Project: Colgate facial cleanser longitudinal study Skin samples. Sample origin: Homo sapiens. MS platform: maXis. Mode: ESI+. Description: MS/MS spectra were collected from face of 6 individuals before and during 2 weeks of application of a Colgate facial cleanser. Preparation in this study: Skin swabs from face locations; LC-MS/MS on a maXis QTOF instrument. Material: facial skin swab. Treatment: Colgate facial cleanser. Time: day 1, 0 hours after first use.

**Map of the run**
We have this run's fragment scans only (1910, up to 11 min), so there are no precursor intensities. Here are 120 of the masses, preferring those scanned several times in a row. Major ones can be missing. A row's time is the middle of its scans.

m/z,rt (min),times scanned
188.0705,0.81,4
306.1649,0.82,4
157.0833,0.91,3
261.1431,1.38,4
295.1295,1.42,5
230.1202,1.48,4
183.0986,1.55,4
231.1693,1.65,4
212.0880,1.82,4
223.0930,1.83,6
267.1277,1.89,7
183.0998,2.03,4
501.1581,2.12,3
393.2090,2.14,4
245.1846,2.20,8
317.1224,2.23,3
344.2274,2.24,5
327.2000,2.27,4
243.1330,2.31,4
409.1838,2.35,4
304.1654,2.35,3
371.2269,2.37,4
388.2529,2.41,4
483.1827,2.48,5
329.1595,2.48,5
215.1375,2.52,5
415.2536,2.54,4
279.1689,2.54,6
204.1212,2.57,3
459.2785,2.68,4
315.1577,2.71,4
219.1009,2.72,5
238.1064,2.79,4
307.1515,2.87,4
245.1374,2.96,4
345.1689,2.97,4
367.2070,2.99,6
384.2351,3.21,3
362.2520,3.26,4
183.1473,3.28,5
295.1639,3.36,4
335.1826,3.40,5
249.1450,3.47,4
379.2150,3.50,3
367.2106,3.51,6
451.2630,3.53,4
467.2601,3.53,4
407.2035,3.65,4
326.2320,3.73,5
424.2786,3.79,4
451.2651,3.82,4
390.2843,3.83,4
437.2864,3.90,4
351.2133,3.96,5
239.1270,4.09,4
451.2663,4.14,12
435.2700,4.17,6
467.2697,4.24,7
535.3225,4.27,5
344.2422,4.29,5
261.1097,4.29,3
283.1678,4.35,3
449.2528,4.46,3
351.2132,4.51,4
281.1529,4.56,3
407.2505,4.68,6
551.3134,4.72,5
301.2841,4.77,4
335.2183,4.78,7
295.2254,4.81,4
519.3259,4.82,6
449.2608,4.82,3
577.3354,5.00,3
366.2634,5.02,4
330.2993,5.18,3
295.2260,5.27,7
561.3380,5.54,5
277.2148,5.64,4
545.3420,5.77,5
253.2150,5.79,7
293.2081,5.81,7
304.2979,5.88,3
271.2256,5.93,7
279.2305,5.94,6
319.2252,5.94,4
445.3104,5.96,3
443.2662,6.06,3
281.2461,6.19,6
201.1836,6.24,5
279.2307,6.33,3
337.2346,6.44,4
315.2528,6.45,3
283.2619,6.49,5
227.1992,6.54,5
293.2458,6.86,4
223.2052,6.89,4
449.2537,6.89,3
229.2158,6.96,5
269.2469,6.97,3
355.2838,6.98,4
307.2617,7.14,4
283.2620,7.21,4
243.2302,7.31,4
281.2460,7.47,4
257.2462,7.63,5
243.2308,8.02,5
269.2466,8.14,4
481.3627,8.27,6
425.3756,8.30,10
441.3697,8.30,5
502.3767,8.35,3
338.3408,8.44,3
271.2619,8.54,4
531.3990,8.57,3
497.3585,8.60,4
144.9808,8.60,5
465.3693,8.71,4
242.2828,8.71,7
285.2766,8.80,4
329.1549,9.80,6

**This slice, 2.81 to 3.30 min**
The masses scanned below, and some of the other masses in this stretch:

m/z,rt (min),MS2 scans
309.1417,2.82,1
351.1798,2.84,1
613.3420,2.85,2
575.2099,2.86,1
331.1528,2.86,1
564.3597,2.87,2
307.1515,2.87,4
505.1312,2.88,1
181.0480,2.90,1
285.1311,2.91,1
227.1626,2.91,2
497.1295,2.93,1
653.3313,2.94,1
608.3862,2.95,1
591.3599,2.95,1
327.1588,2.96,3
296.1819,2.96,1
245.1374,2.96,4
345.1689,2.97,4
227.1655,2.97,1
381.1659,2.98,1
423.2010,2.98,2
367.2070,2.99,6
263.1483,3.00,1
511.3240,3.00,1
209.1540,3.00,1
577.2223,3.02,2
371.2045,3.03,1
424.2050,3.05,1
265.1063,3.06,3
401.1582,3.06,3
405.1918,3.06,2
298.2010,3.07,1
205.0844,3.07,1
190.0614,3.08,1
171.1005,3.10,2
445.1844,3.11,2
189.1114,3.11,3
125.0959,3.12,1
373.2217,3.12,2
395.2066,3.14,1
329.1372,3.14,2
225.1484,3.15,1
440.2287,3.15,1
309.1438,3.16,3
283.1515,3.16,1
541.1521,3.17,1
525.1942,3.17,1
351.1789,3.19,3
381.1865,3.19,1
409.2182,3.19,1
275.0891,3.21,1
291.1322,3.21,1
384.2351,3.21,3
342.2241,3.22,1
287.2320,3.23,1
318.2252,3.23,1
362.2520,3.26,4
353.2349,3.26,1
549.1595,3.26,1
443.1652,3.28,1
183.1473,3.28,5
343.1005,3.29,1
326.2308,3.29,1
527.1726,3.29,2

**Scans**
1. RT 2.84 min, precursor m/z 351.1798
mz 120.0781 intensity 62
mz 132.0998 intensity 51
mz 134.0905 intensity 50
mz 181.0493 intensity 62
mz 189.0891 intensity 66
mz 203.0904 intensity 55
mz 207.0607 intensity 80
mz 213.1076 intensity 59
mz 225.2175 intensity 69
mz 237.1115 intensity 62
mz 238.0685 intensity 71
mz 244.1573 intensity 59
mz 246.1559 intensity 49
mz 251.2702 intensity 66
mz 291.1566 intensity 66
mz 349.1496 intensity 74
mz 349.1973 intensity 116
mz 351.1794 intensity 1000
Best ion formula, uncertain: C17H28NaO6+. The call may need more than this one scan.

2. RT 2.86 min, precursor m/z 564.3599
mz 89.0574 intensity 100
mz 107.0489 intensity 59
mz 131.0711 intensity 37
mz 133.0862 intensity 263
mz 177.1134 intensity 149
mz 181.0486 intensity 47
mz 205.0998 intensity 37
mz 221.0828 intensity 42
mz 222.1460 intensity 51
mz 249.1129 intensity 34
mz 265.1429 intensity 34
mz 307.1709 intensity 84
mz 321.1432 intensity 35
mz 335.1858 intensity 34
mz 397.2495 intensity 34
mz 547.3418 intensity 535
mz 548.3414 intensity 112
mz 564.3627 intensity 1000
Best ion formula, uncertain: C24H54NO13+.

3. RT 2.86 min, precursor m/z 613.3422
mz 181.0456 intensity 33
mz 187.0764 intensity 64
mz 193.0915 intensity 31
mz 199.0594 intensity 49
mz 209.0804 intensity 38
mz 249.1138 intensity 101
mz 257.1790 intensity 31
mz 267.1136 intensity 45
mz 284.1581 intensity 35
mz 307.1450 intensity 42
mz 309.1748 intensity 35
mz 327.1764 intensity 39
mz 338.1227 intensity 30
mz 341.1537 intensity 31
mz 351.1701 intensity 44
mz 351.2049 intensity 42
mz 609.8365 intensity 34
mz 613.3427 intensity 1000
Tentatively HO-PEG13-OH, OCCOCCOCCOCCOCCOCCOCCOCCOCCOCCOCCOCCOCCO (C26H54O14, [M+Na]+). This ion alone may not settle the call.
Peak formulas, by exact mass: 187.0764: C12H11O2+ | 199.0594: C9H11O5+ | 209.0804: C11H13O4+ | 249.1138: C14H17O4+ | 613.3427: precursor

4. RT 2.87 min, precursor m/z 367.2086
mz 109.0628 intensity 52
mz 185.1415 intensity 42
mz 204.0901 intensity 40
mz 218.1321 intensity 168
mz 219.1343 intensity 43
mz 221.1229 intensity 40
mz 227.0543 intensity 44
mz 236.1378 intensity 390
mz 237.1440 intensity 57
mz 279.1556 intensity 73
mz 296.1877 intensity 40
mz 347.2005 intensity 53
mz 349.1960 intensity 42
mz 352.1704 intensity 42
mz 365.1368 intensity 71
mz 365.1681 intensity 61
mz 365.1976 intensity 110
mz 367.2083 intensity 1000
Best ion formula, uncertain: C18H32NaO6+. A better scan would help confirm this.

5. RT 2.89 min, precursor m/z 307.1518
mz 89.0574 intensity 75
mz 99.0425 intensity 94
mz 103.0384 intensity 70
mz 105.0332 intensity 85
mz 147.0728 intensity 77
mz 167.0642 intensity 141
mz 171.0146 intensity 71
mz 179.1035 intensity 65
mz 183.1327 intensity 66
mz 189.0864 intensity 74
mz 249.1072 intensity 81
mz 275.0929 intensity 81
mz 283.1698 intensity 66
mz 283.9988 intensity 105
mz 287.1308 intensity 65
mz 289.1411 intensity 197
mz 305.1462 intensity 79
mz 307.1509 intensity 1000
Best ion formula, uncertain: C17H23O5+. A better scan would help confirm this.

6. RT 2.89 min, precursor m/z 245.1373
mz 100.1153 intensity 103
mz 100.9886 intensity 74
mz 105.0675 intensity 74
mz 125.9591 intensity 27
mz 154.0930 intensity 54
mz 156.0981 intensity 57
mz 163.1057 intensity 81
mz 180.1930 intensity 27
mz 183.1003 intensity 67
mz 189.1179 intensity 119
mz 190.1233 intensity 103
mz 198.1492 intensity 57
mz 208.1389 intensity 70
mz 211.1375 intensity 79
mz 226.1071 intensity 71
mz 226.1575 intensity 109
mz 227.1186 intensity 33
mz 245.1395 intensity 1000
Best ion formula, uncertain: C12H21O5+. A better scan would help confirm this.

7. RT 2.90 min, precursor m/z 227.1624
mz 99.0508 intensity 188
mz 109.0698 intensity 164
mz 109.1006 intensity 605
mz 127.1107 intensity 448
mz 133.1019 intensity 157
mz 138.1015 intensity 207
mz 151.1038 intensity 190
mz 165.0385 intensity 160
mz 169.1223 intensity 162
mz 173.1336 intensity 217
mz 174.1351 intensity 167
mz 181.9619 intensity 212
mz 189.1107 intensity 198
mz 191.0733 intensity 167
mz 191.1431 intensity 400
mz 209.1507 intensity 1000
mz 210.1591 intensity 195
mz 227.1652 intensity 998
The ion is C13H23O3+. A better scan would help confirm this.

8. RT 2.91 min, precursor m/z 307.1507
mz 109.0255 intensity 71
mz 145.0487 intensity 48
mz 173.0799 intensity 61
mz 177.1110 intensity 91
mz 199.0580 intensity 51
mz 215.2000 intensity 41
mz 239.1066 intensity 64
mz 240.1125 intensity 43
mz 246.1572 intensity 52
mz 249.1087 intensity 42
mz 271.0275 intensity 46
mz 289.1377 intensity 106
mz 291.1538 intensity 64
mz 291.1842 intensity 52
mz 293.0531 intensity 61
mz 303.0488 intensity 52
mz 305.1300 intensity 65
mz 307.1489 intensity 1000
Best ion formula, uncertain: C15H24NaO5+.

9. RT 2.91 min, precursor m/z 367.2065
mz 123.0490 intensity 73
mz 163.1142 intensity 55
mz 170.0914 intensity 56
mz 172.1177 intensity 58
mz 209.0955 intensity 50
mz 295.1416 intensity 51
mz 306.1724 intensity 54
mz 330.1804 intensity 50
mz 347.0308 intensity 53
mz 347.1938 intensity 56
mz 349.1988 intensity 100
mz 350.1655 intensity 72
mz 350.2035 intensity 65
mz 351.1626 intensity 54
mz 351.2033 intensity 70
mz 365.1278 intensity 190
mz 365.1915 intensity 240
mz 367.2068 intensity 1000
Best ion formula, uncertain: C18H32NaO6+. A better scan would help confirm this.

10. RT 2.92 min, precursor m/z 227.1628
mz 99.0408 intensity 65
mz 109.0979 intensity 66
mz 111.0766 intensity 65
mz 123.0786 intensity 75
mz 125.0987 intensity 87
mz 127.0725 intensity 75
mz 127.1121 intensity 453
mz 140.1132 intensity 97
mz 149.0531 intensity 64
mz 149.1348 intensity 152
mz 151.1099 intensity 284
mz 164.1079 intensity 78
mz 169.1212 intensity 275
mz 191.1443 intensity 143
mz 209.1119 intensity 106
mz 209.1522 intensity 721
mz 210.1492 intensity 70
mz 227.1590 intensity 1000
Losses from the precursor: H2O to 209.1522.

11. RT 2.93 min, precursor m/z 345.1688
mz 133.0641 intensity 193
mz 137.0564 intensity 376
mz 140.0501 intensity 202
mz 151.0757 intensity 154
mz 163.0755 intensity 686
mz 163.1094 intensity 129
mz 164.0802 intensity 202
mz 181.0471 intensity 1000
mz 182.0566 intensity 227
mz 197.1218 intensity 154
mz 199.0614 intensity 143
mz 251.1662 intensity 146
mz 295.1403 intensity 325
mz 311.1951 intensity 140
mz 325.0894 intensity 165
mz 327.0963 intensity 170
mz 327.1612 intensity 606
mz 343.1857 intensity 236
Likely formula C20H24O5 ([M+H]+, ion C20H25O5+). Much of the strong signal is not assigned to this ion.

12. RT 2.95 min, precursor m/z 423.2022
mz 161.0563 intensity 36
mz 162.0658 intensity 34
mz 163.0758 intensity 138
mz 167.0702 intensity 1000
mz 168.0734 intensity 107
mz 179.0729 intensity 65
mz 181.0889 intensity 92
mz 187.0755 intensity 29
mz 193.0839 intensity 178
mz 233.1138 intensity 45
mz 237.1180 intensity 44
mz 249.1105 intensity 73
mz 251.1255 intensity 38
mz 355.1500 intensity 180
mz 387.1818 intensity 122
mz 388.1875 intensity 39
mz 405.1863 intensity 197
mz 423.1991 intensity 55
Likely formula C22H30O8 ([M+H]+, ion C22H31O8+). A better scan would help confirm this.
Peak formulas, by exact mass: 163.0758: C10H11O2+ | 167.0702: C9H11O3+ | 249.1105: C14H17O4+ | 387.1818: C22H27O6+ (loss of 2 H2O) | 423.1991: precursor
Structure candidates for C22H30O8 [M+H]+, most likely first: 5,5'-Dimethoxysecoisolariciresinol, COc1cc(CC(CO)C(CO)Cc2cc(OC)c(O)c(OC)c2)cc(OC)c1O 0.27 | none of these 0.73

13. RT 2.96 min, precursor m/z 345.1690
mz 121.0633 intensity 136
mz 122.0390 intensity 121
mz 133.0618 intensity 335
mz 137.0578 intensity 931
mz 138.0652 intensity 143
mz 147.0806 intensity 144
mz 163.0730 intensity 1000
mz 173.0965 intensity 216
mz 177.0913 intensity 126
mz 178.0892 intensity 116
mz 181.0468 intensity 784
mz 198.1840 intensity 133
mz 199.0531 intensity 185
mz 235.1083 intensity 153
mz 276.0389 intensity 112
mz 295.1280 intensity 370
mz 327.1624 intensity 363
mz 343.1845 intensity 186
Likely formula C20H24O5 ([M+H]+, ion C20H25O5+). Much of the strong signal is not assigned to this ion.

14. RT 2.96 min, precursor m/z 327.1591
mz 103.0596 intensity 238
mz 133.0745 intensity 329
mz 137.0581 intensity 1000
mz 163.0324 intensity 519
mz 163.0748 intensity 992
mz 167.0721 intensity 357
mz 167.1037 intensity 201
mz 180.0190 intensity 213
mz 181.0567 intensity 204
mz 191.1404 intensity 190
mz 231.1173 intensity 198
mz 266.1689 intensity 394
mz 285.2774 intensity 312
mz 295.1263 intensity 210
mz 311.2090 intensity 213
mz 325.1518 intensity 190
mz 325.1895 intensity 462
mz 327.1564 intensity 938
Likely formula C20H22O4 ([M+H]+, ion C20H23O4+). Much of the strong signal is not assigned to this ion.

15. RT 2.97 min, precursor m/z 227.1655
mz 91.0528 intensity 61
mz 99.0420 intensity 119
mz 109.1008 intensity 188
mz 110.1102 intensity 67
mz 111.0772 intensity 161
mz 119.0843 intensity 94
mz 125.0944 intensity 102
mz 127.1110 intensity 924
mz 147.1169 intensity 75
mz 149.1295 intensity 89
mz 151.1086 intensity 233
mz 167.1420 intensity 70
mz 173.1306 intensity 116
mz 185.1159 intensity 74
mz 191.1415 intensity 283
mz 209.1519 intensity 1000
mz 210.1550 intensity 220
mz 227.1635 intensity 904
Likely formula C13H22O3 ([M+H]+, ion C13H23O3+).
Peak formulas, by exact mass: 91.0528: C7H7+ | 109.1008: C8H13+ | 119.0843: C9H11+ | 127.1110: C8H15O+ | 147.1169: C11H15+ | 167.1420: C11H19O+ (loss of C2H4O2) | 185.1159: C10H17O3+ (loss of C3H6) | 191.1415: C13H19O+ (loss of 2 H2O) | 209.1519: C13H21O2+ (loss of H2O) | 227.1635: precursor

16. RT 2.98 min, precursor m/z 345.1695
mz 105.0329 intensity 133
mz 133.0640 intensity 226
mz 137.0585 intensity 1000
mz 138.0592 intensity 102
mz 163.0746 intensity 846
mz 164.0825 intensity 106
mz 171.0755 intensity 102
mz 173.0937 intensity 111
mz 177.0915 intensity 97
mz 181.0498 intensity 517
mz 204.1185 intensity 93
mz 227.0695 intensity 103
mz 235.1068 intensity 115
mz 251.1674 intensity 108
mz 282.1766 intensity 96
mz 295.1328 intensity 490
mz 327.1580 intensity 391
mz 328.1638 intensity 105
The ion is C20H25O5+.
Peak formulas, by exact mass: 105.0329: C7H5O+ | 133.0640: C9H9O+ | 137.0585: C8H9O2+ | 163.0746: C10H11O2+ | 177.0915: C11H13O2+ | 181.0498: C9H9O4+ | 227.0695: C14H11O3+ | 295.1328: C19H19O3+ | 327.1580: C20H23O4+ (loss of H2O)

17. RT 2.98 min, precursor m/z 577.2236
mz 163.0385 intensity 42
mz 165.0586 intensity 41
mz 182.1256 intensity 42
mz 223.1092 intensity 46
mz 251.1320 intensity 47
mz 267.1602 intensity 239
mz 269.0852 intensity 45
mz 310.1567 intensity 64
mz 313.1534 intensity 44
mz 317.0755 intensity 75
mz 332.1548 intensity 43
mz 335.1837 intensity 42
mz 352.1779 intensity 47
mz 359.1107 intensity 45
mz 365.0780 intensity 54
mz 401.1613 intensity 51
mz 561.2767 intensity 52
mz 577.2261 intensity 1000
Best ion formula, uncertain: C27H38NaO12+. A better scan would help confirm this.
Peak formulas, by exact mass: 163.0385: C9H7O3+ | 223.1092: C14H16NaO+ | 267.1602: C15H23O4+ | 269.0852: C9H17O9+ | 401.1613: C22H25O7+ | 577.2261: precursor
Structure candidates for C27H38O12 [M+Na]+, most likely first: Ssioriside, COc1cc(CC(CO)C(COC2OCC(O)C(O)C2O)Cc2cc(OC)c(O)c(OC)c2)cc(OC)c1O 0.27 | none of these 0.73

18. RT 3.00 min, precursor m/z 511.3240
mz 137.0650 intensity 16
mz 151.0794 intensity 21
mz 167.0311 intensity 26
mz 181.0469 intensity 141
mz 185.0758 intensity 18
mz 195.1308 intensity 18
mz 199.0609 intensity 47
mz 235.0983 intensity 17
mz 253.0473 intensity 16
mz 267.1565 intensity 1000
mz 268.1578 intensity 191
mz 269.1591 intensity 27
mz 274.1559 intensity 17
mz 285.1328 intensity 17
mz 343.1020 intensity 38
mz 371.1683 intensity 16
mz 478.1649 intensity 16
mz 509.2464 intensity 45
The ion is C26H48NaO8+.
Peak formulas, by exact mass: 181.0469: C7H10NaO4+ | 199.0609: C9H11O5+

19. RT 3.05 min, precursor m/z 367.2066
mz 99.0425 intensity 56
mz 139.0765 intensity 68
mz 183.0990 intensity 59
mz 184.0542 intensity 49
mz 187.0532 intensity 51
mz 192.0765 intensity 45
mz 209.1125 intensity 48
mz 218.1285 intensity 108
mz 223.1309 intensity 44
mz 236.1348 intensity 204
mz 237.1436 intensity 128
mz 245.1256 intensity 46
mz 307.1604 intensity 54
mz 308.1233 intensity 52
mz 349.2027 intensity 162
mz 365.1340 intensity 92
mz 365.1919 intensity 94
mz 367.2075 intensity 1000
Best ion formula, uncertain: C18H32NaO6+. A better scan would help confirm this.

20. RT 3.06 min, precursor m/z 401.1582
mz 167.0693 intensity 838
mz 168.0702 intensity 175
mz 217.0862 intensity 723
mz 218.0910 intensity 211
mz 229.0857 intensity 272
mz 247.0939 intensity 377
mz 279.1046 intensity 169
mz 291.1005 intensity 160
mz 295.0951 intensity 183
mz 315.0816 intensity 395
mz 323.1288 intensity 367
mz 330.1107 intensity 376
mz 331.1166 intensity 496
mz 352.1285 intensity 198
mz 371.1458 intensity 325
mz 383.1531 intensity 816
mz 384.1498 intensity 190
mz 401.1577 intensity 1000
The ion is C22H25O7+.

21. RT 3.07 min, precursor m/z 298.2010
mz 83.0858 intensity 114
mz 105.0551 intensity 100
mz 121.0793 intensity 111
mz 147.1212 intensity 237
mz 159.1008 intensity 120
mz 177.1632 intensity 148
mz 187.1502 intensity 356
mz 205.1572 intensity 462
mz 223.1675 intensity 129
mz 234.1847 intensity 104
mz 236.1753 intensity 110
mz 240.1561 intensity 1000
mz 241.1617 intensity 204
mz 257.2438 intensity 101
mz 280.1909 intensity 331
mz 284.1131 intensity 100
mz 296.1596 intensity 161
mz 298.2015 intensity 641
Best ion formula, uncertain: C16H28NO4+.

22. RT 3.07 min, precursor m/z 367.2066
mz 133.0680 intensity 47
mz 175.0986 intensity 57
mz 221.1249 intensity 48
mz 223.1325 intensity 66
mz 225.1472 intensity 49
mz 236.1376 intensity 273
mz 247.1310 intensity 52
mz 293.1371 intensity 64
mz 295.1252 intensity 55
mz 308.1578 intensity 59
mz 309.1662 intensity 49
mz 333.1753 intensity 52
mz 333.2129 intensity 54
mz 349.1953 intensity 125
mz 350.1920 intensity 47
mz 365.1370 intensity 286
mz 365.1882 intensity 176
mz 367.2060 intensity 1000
Best ion formula, uncertain: C18H32NaO6+. A better scan would help confirm this.

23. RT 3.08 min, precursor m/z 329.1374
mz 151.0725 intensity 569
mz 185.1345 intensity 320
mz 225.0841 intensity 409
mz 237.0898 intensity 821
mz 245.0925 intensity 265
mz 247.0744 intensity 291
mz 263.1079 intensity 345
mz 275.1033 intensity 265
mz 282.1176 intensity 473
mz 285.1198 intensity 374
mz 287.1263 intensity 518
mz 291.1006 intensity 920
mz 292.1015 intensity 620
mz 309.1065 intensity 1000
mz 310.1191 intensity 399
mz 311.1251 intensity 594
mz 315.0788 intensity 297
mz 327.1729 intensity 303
Likely formula C19H20O5 ([M+H]+, ion C19H21O5+). Much of the strong signal is not assigned to this ion.

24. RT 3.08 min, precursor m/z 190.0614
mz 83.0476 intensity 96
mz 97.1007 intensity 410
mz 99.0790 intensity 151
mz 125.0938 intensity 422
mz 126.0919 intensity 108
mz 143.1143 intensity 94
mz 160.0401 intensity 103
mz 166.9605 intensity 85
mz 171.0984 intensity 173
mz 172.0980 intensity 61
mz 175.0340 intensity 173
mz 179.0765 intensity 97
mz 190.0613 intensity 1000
Fragments with one fitting formula: 126.0919 C7H12NO+, 97.1007 C7H13+.

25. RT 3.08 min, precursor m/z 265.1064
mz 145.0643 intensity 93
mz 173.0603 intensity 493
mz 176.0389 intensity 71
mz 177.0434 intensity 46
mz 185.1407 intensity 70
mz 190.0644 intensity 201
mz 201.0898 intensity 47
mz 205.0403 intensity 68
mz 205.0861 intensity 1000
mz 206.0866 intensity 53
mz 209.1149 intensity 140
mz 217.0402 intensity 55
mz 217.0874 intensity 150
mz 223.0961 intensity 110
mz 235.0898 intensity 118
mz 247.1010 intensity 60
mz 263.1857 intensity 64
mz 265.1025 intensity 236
Likely formula C14H16O5 ([M+H]+, ion C14H17O5+). A better scan would help confirm this.
Peak formulas, by exact mass: 145.0643: C10H9O+ | 173.0603: C11H9O2+ (loss of C3H8O3) | 201.0898: C13H13O2+ (loss of CH2O2 + H2O) | 205.0861: C12H13O3+ (loss of C2H4O2) | 217.0874: C13H13O3+ (loss of CH4O2) | 223.0961: C12H15O4+ (loss of C2H2O)
Structure candidates for C14H16O5 [M+H]+, most likely first: COC1=CC(=O)C2CC=CC(CC(=O)O)C2(C)C1=O 0.16 | COC(=O)C1CC(=O)c2c(OC)ccc(OC)c2C1 0.04 | COc1ccc(OC)c2c1CC(CC(=O)O)CC2=O 0.03 | none of these 0.77

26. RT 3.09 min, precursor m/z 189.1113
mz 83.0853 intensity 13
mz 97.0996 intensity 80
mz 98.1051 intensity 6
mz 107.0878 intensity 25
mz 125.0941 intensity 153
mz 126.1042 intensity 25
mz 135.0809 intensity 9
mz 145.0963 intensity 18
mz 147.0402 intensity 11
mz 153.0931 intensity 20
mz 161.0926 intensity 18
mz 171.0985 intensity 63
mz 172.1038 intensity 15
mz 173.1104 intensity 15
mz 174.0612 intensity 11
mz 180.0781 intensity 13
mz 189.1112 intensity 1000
The ion is C9H17O4+. A better scan would help confirm this.

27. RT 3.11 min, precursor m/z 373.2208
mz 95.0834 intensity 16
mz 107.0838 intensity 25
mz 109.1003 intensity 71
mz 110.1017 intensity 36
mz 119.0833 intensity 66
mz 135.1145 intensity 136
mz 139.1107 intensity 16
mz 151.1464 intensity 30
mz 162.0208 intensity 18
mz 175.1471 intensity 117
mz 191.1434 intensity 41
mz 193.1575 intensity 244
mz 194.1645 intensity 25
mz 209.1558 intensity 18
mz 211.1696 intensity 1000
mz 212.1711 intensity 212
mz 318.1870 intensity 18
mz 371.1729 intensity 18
Tentatively CC1=C(CCC(C)OC2OC(CO)C(O)C(O)C2O)C(C)(C)CC(=O)C1 or a related isomer (C19H32O7, [M+H]+). Likely class: Fatty Acyls.
Peak formulas, by exact mass: 109.1003: C8H13+ | 175.1471: C13H19+ | 191.1434: C13H19O+ | 193.1575: C13H21O+ | 211.1696: C13H23O2+

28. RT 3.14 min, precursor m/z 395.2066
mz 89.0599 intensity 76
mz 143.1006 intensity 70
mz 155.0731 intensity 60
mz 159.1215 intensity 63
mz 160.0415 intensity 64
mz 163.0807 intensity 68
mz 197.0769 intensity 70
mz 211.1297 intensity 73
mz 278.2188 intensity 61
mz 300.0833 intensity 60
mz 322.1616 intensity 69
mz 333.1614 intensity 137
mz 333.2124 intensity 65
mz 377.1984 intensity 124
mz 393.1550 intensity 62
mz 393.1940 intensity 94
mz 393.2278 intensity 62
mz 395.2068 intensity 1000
Elutes with scan 27, and together they fit one molecule, C19H32O7, as [M+H]+ there and [M+Na]+ here. So this ion is probably C19H32NaO7+.

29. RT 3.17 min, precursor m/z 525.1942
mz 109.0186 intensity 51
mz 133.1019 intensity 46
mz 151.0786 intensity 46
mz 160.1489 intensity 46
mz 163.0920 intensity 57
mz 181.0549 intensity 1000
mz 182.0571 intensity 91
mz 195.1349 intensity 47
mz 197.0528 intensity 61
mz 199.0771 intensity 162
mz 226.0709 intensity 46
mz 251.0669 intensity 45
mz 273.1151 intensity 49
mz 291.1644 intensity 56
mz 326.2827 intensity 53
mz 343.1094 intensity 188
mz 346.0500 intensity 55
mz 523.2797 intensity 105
Best ion formula, uncertain: C25H33O12+. A better scan would help confirm this.

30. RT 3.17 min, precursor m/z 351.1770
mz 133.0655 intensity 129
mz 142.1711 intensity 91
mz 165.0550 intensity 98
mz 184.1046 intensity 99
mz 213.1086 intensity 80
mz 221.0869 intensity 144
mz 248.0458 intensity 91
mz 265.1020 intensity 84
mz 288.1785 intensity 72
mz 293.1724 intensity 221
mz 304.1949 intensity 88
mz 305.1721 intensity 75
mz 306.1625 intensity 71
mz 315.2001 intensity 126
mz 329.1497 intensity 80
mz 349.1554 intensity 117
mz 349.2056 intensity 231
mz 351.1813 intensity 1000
Losses from the precursor: HCl to 315.2001, CH2O2 to 305.1721.

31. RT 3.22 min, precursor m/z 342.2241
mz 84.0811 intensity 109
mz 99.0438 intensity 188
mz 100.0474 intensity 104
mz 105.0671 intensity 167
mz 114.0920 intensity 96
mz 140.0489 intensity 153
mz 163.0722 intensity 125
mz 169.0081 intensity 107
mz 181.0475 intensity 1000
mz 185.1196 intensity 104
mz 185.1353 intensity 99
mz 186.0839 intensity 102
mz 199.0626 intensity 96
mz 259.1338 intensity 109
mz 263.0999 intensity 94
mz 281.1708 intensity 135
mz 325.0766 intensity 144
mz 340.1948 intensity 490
Best ion formula, uncertain: C18H32NO5+. A better scan would help confirm this. Much of the strong signal is not assigned to this ion.

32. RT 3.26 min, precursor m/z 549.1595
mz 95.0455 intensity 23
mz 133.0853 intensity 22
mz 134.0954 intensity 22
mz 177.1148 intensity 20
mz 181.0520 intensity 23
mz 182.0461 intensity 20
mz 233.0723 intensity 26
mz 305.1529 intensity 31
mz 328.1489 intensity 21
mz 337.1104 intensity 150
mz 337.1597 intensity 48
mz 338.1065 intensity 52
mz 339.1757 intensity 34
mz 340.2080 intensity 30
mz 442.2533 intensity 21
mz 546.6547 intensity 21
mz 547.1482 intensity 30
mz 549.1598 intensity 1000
Best ion formula, uncertain: C24H30NaO13+. A better scan would help confirm this.

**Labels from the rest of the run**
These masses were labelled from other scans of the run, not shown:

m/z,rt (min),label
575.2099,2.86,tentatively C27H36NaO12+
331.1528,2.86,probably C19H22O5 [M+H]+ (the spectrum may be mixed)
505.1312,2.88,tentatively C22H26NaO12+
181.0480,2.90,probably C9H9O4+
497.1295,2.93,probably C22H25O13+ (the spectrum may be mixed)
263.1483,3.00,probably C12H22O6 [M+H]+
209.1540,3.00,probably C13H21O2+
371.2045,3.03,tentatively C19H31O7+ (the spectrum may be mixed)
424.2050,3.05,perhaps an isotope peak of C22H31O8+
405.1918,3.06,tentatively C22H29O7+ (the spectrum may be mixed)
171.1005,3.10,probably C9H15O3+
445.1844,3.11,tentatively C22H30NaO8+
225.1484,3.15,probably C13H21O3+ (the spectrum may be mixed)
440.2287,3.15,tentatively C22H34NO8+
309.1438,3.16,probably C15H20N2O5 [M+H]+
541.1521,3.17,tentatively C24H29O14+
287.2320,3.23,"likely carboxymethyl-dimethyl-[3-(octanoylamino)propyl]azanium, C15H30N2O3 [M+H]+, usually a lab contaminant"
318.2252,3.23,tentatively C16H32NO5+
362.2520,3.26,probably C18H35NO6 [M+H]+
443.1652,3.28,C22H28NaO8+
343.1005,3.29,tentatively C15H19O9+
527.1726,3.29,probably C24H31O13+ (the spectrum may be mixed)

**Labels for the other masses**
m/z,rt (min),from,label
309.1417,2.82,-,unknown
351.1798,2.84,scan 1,tentatively C17H28NaO6+
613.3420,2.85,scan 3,"tentatively HO-PEG13-OH, C26H54O14 [M+Na]+, usually a lab contaminant"
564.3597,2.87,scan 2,tentatively C24H54NO13+
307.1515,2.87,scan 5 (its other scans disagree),tentatively C17H23O5+
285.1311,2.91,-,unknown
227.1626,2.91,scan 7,probably C13H23O3+
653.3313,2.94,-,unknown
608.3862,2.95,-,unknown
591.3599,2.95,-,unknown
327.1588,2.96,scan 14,probably C20H22O4 [M+H]+ (the spectrum may be mixed)
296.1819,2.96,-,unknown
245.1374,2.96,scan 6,tentatively C12H21O5+
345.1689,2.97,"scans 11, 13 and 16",probably C20H24O5 [M+H]+ (the spectrum may be mixed)
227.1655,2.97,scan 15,probably C13H22O3 [M+H]+
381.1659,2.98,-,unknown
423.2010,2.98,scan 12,probably C22H30O8 [M+H]+
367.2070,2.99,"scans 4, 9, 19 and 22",tentatively C18H32NaO6+
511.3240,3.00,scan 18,C26H48NaO8+
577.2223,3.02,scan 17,tentatively C27H38NaO12+
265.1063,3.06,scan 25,probably C14H16O5 [M+H]+
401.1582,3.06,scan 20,probably C22H25O7+
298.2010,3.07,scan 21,tentatively C16H28NO4+
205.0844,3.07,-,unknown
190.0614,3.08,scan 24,unknown
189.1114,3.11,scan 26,probably C9H17O4+
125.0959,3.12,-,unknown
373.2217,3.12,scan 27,"tentatively CC1=C(CCC(C)OC2OC(CO)C(O)C(O)C2O)C(C)(C)CC(=O)C1 or an isomer, C19H32O7 [M+H]+"
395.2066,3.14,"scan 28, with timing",probably [M+Na]+ of the molecule that gives 373.2217 (C19H32O7)
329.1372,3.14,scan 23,probably C19H20O5 [M+H]+ (the spectrum may be mixed)
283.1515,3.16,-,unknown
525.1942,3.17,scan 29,tentatively C25H33O12+
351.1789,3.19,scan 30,unknown
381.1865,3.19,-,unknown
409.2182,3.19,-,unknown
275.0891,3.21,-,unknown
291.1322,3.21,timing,probably [M+H-H2O]+ of the molecule that gives 309.1438 (C15H20N2O5)
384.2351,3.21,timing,probably [M+Na]+ of the molecule that gives 362.2520 (C18H35NO6)
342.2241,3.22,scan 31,tentatively C18H32NO5+ (the spectrum may be mixed)
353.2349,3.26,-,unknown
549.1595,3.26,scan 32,tentatively C24H30NaO13+
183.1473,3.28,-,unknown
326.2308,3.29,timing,probably [M+H-2H2O]+ of the molecule that gives 362.2520 (C18H35NO6)

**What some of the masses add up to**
- At 3.12 min, 2 masses probably come from one molecule, tentatively CC1=C(CCC(C)OC2OC(CO)C(O)C(O)C2O)C(C)(C)CC(=O)C1 or an isomer (C19H32O7): 373.2217 [M+H]+ and 395.2066 [M+Na]+.
- At 3.16 min, 2 masses probably come from one molecule, C15H20N2O5: 309.1438 [M+H]+ and 291.1322 [M+H-H2O]+.
- At 3.26 min, 3 masses probably come from one molecule, C18H35NO6: 362.2520 [M+H]+, 384.2351 [M+Na]+ and 326.2308 [M+H-2H2O]+.